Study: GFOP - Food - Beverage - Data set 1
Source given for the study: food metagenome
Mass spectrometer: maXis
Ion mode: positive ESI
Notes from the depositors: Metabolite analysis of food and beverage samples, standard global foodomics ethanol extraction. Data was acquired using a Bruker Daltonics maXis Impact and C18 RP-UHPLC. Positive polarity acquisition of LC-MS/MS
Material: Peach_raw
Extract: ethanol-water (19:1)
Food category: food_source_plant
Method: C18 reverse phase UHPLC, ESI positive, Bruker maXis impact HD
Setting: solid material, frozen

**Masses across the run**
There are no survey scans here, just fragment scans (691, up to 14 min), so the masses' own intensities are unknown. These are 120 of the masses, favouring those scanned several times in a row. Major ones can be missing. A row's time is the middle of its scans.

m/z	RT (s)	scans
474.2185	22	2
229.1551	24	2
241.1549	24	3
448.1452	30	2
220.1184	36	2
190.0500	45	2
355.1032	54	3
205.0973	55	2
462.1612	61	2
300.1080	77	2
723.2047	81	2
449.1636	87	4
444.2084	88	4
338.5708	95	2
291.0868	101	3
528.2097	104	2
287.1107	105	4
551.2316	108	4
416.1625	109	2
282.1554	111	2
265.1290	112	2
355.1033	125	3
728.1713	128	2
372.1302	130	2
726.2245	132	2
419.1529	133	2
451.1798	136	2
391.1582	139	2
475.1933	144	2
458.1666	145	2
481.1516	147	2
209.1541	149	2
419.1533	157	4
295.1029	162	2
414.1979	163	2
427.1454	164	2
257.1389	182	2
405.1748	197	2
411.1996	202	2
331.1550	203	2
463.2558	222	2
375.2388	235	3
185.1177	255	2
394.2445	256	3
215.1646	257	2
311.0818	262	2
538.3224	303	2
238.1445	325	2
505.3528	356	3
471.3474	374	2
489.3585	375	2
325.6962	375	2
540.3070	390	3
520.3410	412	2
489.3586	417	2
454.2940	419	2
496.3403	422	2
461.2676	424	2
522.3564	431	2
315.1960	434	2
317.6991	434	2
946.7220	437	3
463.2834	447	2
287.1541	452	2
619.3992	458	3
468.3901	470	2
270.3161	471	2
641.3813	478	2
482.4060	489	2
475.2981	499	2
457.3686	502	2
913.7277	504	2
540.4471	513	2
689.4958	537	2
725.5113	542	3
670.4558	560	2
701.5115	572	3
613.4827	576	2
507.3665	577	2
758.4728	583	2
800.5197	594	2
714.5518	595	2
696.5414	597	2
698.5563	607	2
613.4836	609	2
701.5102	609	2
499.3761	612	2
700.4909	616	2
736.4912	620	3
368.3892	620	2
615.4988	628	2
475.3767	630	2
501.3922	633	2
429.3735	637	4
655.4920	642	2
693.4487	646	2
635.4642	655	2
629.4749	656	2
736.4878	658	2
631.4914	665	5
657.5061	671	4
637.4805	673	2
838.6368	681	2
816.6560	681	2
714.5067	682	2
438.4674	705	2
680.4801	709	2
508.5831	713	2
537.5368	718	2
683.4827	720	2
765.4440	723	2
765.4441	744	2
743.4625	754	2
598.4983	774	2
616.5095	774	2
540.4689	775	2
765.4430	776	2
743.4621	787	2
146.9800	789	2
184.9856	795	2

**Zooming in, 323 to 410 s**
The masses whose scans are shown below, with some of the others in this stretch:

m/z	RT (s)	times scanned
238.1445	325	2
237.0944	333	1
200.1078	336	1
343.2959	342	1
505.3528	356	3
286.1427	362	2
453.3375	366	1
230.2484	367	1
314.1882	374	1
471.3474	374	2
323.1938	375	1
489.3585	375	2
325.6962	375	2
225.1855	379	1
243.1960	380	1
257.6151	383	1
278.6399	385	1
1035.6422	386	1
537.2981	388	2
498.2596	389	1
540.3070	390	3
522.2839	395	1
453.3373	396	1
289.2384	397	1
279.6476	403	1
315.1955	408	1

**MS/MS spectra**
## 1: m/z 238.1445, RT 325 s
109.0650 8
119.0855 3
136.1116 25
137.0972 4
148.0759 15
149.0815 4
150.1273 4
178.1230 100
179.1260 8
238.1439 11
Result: Ion C13H20NO3+, likely [M+H]+ of C13H19NO3; structure open.
Assigned peaks:
  109.0650 C7H9O+
  136.1116 C9H14N+
  148.0759 C9H10NO+
  178.1230 C11H16NO+
  238.1439 C13H20NO3+ precursor

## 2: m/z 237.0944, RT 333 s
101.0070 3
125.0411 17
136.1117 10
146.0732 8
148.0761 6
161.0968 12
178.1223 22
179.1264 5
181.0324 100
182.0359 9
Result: Losses from the precursor: C4H8 to 181.0324. Tentative formulas, best first: C13H17O2S+ 0.60. Under C13H17O2S+: fragment formulas: 181.0324 C9H9O2S+, 161.0968 C11H13O+, 125.0411 C7H9S+. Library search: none.

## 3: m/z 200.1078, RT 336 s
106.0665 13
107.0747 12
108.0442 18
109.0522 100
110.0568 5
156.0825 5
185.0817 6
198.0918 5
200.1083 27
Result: Ion C13H14NO+, likely [M+H]+ of C13H13NO; structure open.
Assigned peaks:
  108.0442 C6H6NO+
  109.0522 C6H7NO+•
  200.1083 C13H14NO+ precursor

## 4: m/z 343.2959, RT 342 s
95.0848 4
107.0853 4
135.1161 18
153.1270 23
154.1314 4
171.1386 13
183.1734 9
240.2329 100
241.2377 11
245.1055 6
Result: The ion is C19H39N2O3+.
Assigned peaks:
  95.0848 C7H11+
  135.1161 C10H15+
  153.1270 C10H17O+
  171.1386 C10H19O2+
  183.1734 C12H23O+
  240.2329 C15H30NO+

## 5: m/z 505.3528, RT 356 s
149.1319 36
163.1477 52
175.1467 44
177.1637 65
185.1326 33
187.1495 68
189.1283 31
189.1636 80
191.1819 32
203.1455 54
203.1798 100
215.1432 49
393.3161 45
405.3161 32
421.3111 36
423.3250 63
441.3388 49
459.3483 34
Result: Ion C30H49O6+, likely [M+H]+ of C30H48O6; structure open.
Assigned peaks:
  149.1319 C11H17+
  163.1477 C12H19+
  177.1637 C13H21+
  185.1326 C14H17+
  189.1636 C14H21+
  203.1798 C15H23+
  215.1432 C15H19O+
  393.3161 C28H41O+
  405.3161 C29H41O+
  421.3111 C29H41O2+
  423.3250 C29H43O2+
  459.3483 C29H47O4+

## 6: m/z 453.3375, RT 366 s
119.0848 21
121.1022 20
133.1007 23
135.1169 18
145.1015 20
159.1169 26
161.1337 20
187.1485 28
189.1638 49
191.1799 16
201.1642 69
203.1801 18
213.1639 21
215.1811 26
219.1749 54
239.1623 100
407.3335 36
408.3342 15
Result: The ion is C30H45O3+.
Assigned peaks:
  119.0848 C9H11+
  133.1007 C10H13+
  135.1169 C10H15+
  145.1015 C11H13+
  159.1169 C12H15+
  187.1485 C14H19+
  189.1638 C14H21+
  191.1799 C14H23+
  201.1642 C15H21+
  203.1801 C15H23+
  213.1639 C16H21+
  219.1749 C15H23O+

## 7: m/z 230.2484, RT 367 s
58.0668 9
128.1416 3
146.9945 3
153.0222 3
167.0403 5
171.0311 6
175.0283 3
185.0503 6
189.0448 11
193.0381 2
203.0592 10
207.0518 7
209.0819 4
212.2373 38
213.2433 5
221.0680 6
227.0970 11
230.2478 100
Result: The ion is C14H32NO+.

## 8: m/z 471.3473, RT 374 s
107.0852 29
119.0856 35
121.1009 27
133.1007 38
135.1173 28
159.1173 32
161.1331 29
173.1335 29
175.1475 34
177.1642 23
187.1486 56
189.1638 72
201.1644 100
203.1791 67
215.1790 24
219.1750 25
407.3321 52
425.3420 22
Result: The ion is C30H47O4+.
Assigned peaks:
  107.0852 C8H11+
  119.0856 C9H11+
  121.1009 C9H13+
  133.1007 C10H13+
  135.1173 C10H15+
  159.1173 C12H15+
  161.1331 C12H17+
  175.1475 C13H19+
  177.1642 C13H21+
  187.1486 C14H19+
  189.1638 C14H21+
  201.1644 C15H21+
  203.1791 C15H23+
  215.1790 C16H23+
  219.1750 C15H23O+
  407.3321 C29H43O+
  425.3420 C29H45O2+

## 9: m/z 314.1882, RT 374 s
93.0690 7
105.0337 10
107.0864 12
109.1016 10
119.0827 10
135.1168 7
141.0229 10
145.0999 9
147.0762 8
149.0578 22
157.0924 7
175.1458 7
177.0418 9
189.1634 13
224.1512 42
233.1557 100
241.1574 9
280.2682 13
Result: By mass alone: 135.1168 C10H15+, 109.1016 C8H13+, 93.0690 C7H9+. Formula: undetermined. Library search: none.

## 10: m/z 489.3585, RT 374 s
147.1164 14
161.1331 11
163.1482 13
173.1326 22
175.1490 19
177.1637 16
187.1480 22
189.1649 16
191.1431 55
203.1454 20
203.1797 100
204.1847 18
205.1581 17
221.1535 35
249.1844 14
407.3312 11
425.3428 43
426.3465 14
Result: [M+H]+ of C30H48O5; a weak lead is bayogenin, CC1(C)CCC2(C(=O)O)CCC3(C)C(=CCC4C5(C)CC(O)C(O)C(C)(CO)C5CCC43C)C2C1 or something close to it.
Ranked candidates for C30H48O5 [M+H]+:
  bayogenin, CC1(C)CCC2(C(=O)O)CCC3(C)C(=CCC4C5(C)CC(O)C(O)C(C)(CO)C5CCC43C)C2C1 0.34
  Asiatic Acid, CC1CCC2(C(=O)O)CCC3(C)C(=CCC4C5(C)CC(O)C(O)C(C)(CO)C5CCC43C)C2C1C 0.21
  CC1CCC2(C(=O)O)CCC3(C)C(=CCC4C5(CO)CC(O)C(O)C(C)(C)C5CCC43C)C2C1C 0.03
  not listed 0.42
Assigned peaks:
  147.1164 C11H15+
  161.1331 C12H17+
  163.1482 C12H19+
  173.1326 C13H17+
  175.1490 C13H19+
  177.1637 C13H21+
  187.1480 C14H19+
  191.1431 C13H19O+
  203.1797 C15H23+
  205.1581 C14H21O+
  221.1535 C14H21O2+
  249.1844 C16H25O2+
  407.3312 C29H43O+
  425.3428 C29H45O2+

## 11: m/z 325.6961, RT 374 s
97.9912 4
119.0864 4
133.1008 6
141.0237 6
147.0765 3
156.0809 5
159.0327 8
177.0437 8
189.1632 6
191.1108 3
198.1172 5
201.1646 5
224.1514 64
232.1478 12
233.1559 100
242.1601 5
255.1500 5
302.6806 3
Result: Formula: undetermined. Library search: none.

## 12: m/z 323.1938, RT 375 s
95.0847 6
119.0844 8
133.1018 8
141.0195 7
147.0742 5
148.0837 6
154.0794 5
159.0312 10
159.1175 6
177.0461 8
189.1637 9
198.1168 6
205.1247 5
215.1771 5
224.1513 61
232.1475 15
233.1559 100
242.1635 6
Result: Formula: undetermined. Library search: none.

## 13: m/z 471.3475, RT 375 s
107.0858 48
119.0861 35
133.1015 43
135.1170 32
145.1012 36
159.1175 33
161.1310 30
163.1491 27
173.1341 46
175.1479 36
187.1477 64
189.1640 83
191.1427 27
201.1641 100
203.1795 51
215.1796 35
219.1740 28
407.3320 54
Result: Elutes with scan 10, and the two masses fit one molecule, C30H48O5, as [M+H]+ there and [M+H-H2O]+ here. The ion is then C30H47O4+.
Ranked candidates:
  CC1(C)CCC2(C(=O)O)CCC3(C)C(=CCC4C5(C)CCC(=O)C(C)(CO)C5CCC43C)C2C1 as [M+H]+ 0.06
  C=C(C)C1CCC2(C(=O)O)CCC3(C)C(CCC4C5(C)CCC(=O)C(C)(C)C5C(O)CC43C)C12 as [M+H]+ 0.06
  Asiatic Acid, CC1CCC2(C(=O)O)CCC3(C)C(=CCC4C5(C)CC(O)C(O)C(C)(CO)C5CCC43C)C2C1C as [M+H-H2O]+ 0.03
  not listed 0.85
Assigned peaks:
  107.0858 C8H11+
  119.0861 C9H11+
  133.1015 C10H13+
  135.1170 C10H15+
  145.1012 C11H13+
  159.1175 C12H15+
  175.1479 C13H19+
  187.1477 C14H19+
  189.1640 C14H21+
  191.1427 C13H19O+
  201.1641 C15H21+
  203.1795 C15H23+
  215.1796 C16H23+
  219.1740 C15H23O+
  407.3320 C29H43O+

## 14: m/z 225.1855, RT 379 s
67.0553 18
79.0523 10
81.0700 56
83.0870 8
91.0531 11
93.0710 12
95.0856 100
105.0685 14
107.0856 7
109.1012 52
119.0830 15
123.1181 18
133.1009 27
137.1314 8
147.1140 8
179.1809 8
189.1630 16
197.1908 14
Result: The ion is C14H25O2+. Another ion of the same compound would help confirm this.
Assigned peaks:
  81.0700 C6H9+
  95.0856 C7H11+
  107.0856 C8H11+
  109.1012 C8H13+
  189.1630 C14H21+
  197.1908 C13H25O+

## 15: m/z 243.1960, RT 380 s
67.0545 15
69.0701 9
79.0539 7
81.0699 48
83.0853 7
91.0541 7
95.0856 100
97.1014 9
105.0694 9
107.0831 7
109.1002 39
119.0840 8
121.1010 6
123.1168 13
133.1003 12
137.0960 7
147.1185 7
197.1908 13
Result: Ion C14H27O3+, likely [M+H]+ of C14H26O3; structure open.
Assigned peaks:
  67.0545 C5H7+
  69.0701 C5H9+
  79.0539 C6H7+
  81.0699 C6H9+
  83.0853 C6H11+
  91.0541 C7H7+
  95.0856 C7H11+
  97.1014 C7H13+
  105.0694 C8H9+
  109.1002 C8H13+
  121.1010 C9H13+
  123.1168 C9H15+
  133.1003 C10H13+
  197.1908 C13H25O+

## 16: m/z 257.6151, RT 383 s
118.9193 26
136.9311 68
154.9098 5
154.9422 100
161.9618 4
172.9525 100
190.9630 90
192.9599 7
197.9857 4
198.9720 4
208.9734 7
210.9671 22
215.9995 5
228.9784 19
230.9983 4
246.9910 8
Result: Reads as inorganic or metal-containing ion.

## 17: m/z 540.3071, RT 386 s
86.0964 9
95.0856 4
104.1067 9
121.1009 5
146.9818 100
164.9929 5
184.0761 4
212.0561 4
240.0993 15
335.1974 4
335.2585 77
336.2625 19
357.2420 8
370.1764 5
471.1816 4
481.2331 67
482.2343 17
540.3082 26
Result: Ion C26H48NNaO7P+, likely [M+Na]+ of C26H48NO7P; structure open. Likely class: Glycerophospholipids.
Assigned peaks:
  86.0964 C5H12N+
  95.0856 C7H11+
  104.1067 C5H14NO+
  121.1009 C9H13+
  146.9818 C2H5NaO4P+
  164.9929 C2H7NaO5P+
  335.1974 C16H32O5P+
  335.2585 C21H35O3+
  357.2420 C23H33O3+
  481.2331 C23H39NaO7P+
  540.3082 C26H48NNaO7P+ precursor

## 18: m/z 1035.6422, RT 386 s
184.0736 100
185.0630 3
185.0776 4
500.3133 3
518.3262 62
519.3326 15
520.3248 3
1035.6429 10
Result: Appears at about the same time as scan 17, and the two masses fit one molecule, C26H48NO7P, as [M+Na]+ there and [2M+H]+ here. Likely the lipid LPC 18:3 (C26H48NO7P, [2M+H]+). Another ion of the same compound would help confirm this.
Assigned peaks:
  184.0736 C5H15NO4P+
  1035.6429 C52H97N2O14P2+ precursor

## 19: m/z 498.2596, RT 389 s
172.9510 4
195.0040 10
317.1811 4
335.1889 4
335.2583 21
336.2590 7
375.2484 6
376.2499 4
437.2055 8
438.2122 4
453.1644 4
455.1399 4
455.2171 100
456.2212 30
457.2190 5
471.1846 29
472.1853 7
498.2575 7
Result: Tentatively the lipid LPE 18:3 (C23H42NO7P, [M+Na]+).
Assigned peaks:
  335.2583 C21H35O3+
  437.2055 C21H35NaO6P+
  455.2171 C21H37NaO7P+
  498.2575 C23H42NNaO7P+ precursor

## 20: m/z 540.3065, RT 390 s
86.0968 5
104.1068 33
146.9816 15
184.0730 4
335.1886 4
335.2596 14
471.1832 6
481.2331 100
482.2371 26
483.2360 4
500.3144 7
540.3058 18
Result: Comes out with scan 18, and the two masses fit one molecule, C26H48NO7P, as [2M+H]+ there and [M+Na]+ here. That would make the ion C26H48NNaO7P+.
Assigned peaks:
  86.0968 C5H12N+
  104.1068 C5H14NO+
  146.9816 C2H5NaO4P+
  481.2331 C23H39NaO7P+
  500.3144 C26H47NO6P+

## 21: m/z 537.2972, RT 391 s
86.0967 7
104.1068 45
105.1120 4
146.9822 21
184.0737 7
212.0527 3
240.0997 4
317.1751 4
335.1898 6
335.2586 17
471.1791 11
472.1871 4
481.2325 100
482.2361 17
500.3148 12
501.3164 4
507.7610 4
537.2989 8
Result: Losses from the precursor: C4H8 to 481.2325. By mass alone: 104.1068 C5H14NO+, 86.0967 C5H12N+. Commonly read as 104.1068 (choline), though other structures fit. Formula: undetermined. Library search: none.

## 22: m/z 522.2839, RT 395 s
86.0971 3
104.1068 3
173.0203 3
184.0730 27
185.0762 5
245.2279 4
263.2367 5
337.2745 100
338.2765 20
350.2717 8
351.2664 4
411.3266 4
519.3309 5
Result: Tentatively the lipid LPS 18:2 (C24H44NO9P, [M+H]+).
Assigned peaks:
  184.0730 C5H15NO4P+
  263.2367 C18H31O+
  337.2745 C21H37O3+

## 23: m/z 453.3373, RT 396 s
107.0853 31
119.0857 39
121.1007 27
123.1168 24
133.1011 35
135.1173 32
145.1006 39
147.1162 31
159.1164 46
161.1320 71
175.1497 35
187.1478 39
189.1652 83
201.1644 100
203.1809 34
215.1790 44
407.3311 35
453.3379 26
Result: The ion is C30H45O3+.
Assigned peaks:
  107.0853 C8H11+
  119.0857 C9H11+
  121.1007 C9H13+
  123.1168 C9H15+
  133.1011 C10H13+
  135.1173 C10H15+
  145.1006 C11H13+
  147.1162 C11H15+
  159.1164 C12H15+
  161.1320 C12H17+
  187.1478 C14H19+
  201.1644 C15H21+
  215.1790 C16H23+
  407.3311 C29H43O+
  453.3379 C30H45O3+ precursor

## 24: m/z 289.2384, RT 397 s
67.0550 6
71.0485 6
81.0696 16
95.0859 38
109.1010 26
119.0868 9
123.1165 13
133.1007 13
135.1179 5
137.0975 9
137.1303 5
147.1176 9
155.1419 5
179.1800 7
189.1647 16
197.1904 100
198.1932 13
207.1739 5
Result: Tentatively the lipid MG 13:0 (C16H32O4, [M+H]+).
Assigned peaks:
  67.0550 C5H7+
  71.0485 C4H7O+
  81.0696 C6H9+
  95.0859 C7H11+
  109.1010 C8H13+
  123.1165 C9H15+
  133.1007 C10H13+
  147.1176 C11H15+
  179.1800 C13H23+
  197.1904 C13H25O+
  207.1739 C14H23O+

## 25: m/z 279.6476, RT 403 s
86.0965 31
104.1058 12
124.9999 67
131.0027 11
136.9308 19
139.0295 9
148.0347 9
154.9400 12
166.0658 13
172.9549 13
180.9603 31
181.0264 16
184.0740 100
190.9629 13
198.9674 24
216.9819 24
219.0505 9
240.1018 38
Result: Formula: undetermined. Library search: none.

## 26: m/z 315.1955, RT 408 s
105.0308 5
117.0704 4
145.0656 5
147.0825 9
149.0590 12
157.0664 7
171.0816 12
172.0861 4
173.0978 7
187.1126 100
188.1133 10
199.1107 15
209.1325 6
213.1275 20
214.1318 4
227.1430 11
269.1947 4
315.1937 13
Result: Ion formula probably C18H28NaO3+. Another ion of the same compound would help confirm this.
Assigned peaks:
  105.0308 C5H6NaO+
  117.0704 C9H9+
  145.0656 C10H9O+
  149.0590 C9H9O2+
  187.1126 C13H15O+
  209.1325 C16H17+
  213.1275 C15H17O+
  227.1430 C16H19O+
  315.1937 C18H28NaO3+ precursor

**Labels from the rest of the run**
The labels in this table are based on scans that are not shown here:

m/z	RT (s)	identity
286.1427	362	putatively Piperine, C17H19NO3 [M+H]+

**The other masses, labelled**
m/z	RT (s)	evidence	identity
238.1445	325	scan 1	probably C13H19NO3 [M+H]+
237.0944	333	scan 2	unknown
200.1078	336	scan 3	probably C13H13NO [M+H]+
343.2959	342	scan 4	C19H39N2O3+
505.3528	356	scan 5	probably C30H48O6 [M+H]+
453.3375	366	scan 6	C30H45O3+
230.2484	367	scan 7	probably C14H32NO+
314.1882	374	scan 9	unknown
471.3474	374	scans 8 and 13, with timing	probably [M+H-H2O]+ of the molecule that gives 489.3585 (tentatively bayogenin or an isomer)
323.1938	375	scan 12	unknown
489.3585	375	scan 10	tentatively bayogenin or an isomer, C30H48O5 [M+H]+
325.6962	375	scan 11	unknown
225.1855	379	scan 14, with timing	probably [M+H-H2O]+ of the molecule that gives 243.1960 (C14H26O3)
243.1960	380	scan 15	probably C14H26O3 [M+H]+
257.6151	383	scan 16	probably an inorganic or metal-containing ion
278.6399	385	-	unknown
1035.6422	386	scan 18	likely LPC 18:3, C26H48NO7P [2M+H]+
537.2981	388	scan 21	unknown
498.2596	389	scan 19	tentatively LPE 18:3, C23H42NO7P [M+Na]+
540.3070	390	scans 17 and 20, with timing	probably [M+Na]+ of the molecule that gives 1035.6422 (likely LPC 18:3)
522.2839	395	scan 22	tentatively LPS 18:2, C24H44NO9P [M+H]+
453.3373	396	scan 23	C30H45O3+
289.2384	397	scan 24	tentatively MG 13:0, C16H32O4 [M+H]+, often an added standard
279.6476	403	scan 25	unknown
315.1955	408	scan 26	tentatively C18H28NaO3+

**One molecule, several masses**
- At 375 s, 2 masses probably come from one molecule, tentatively bayogenin or an isomer (C30H48O5): 489.3585 [M+H]+ and 471.3474 [M+H-H2O]+.
- At 380 s, 2 masses probably come from one molecule, C14H26O3: 243.1960 [M+H]+ and 225.1855 [M+H-H2O]+.
- At 386 s, 2 masses probably come from one molecule, likely LPC 18:3 (C26H48NO7P): 1035.6422 [2M+H]+ and 540.3070 [M+Na]+.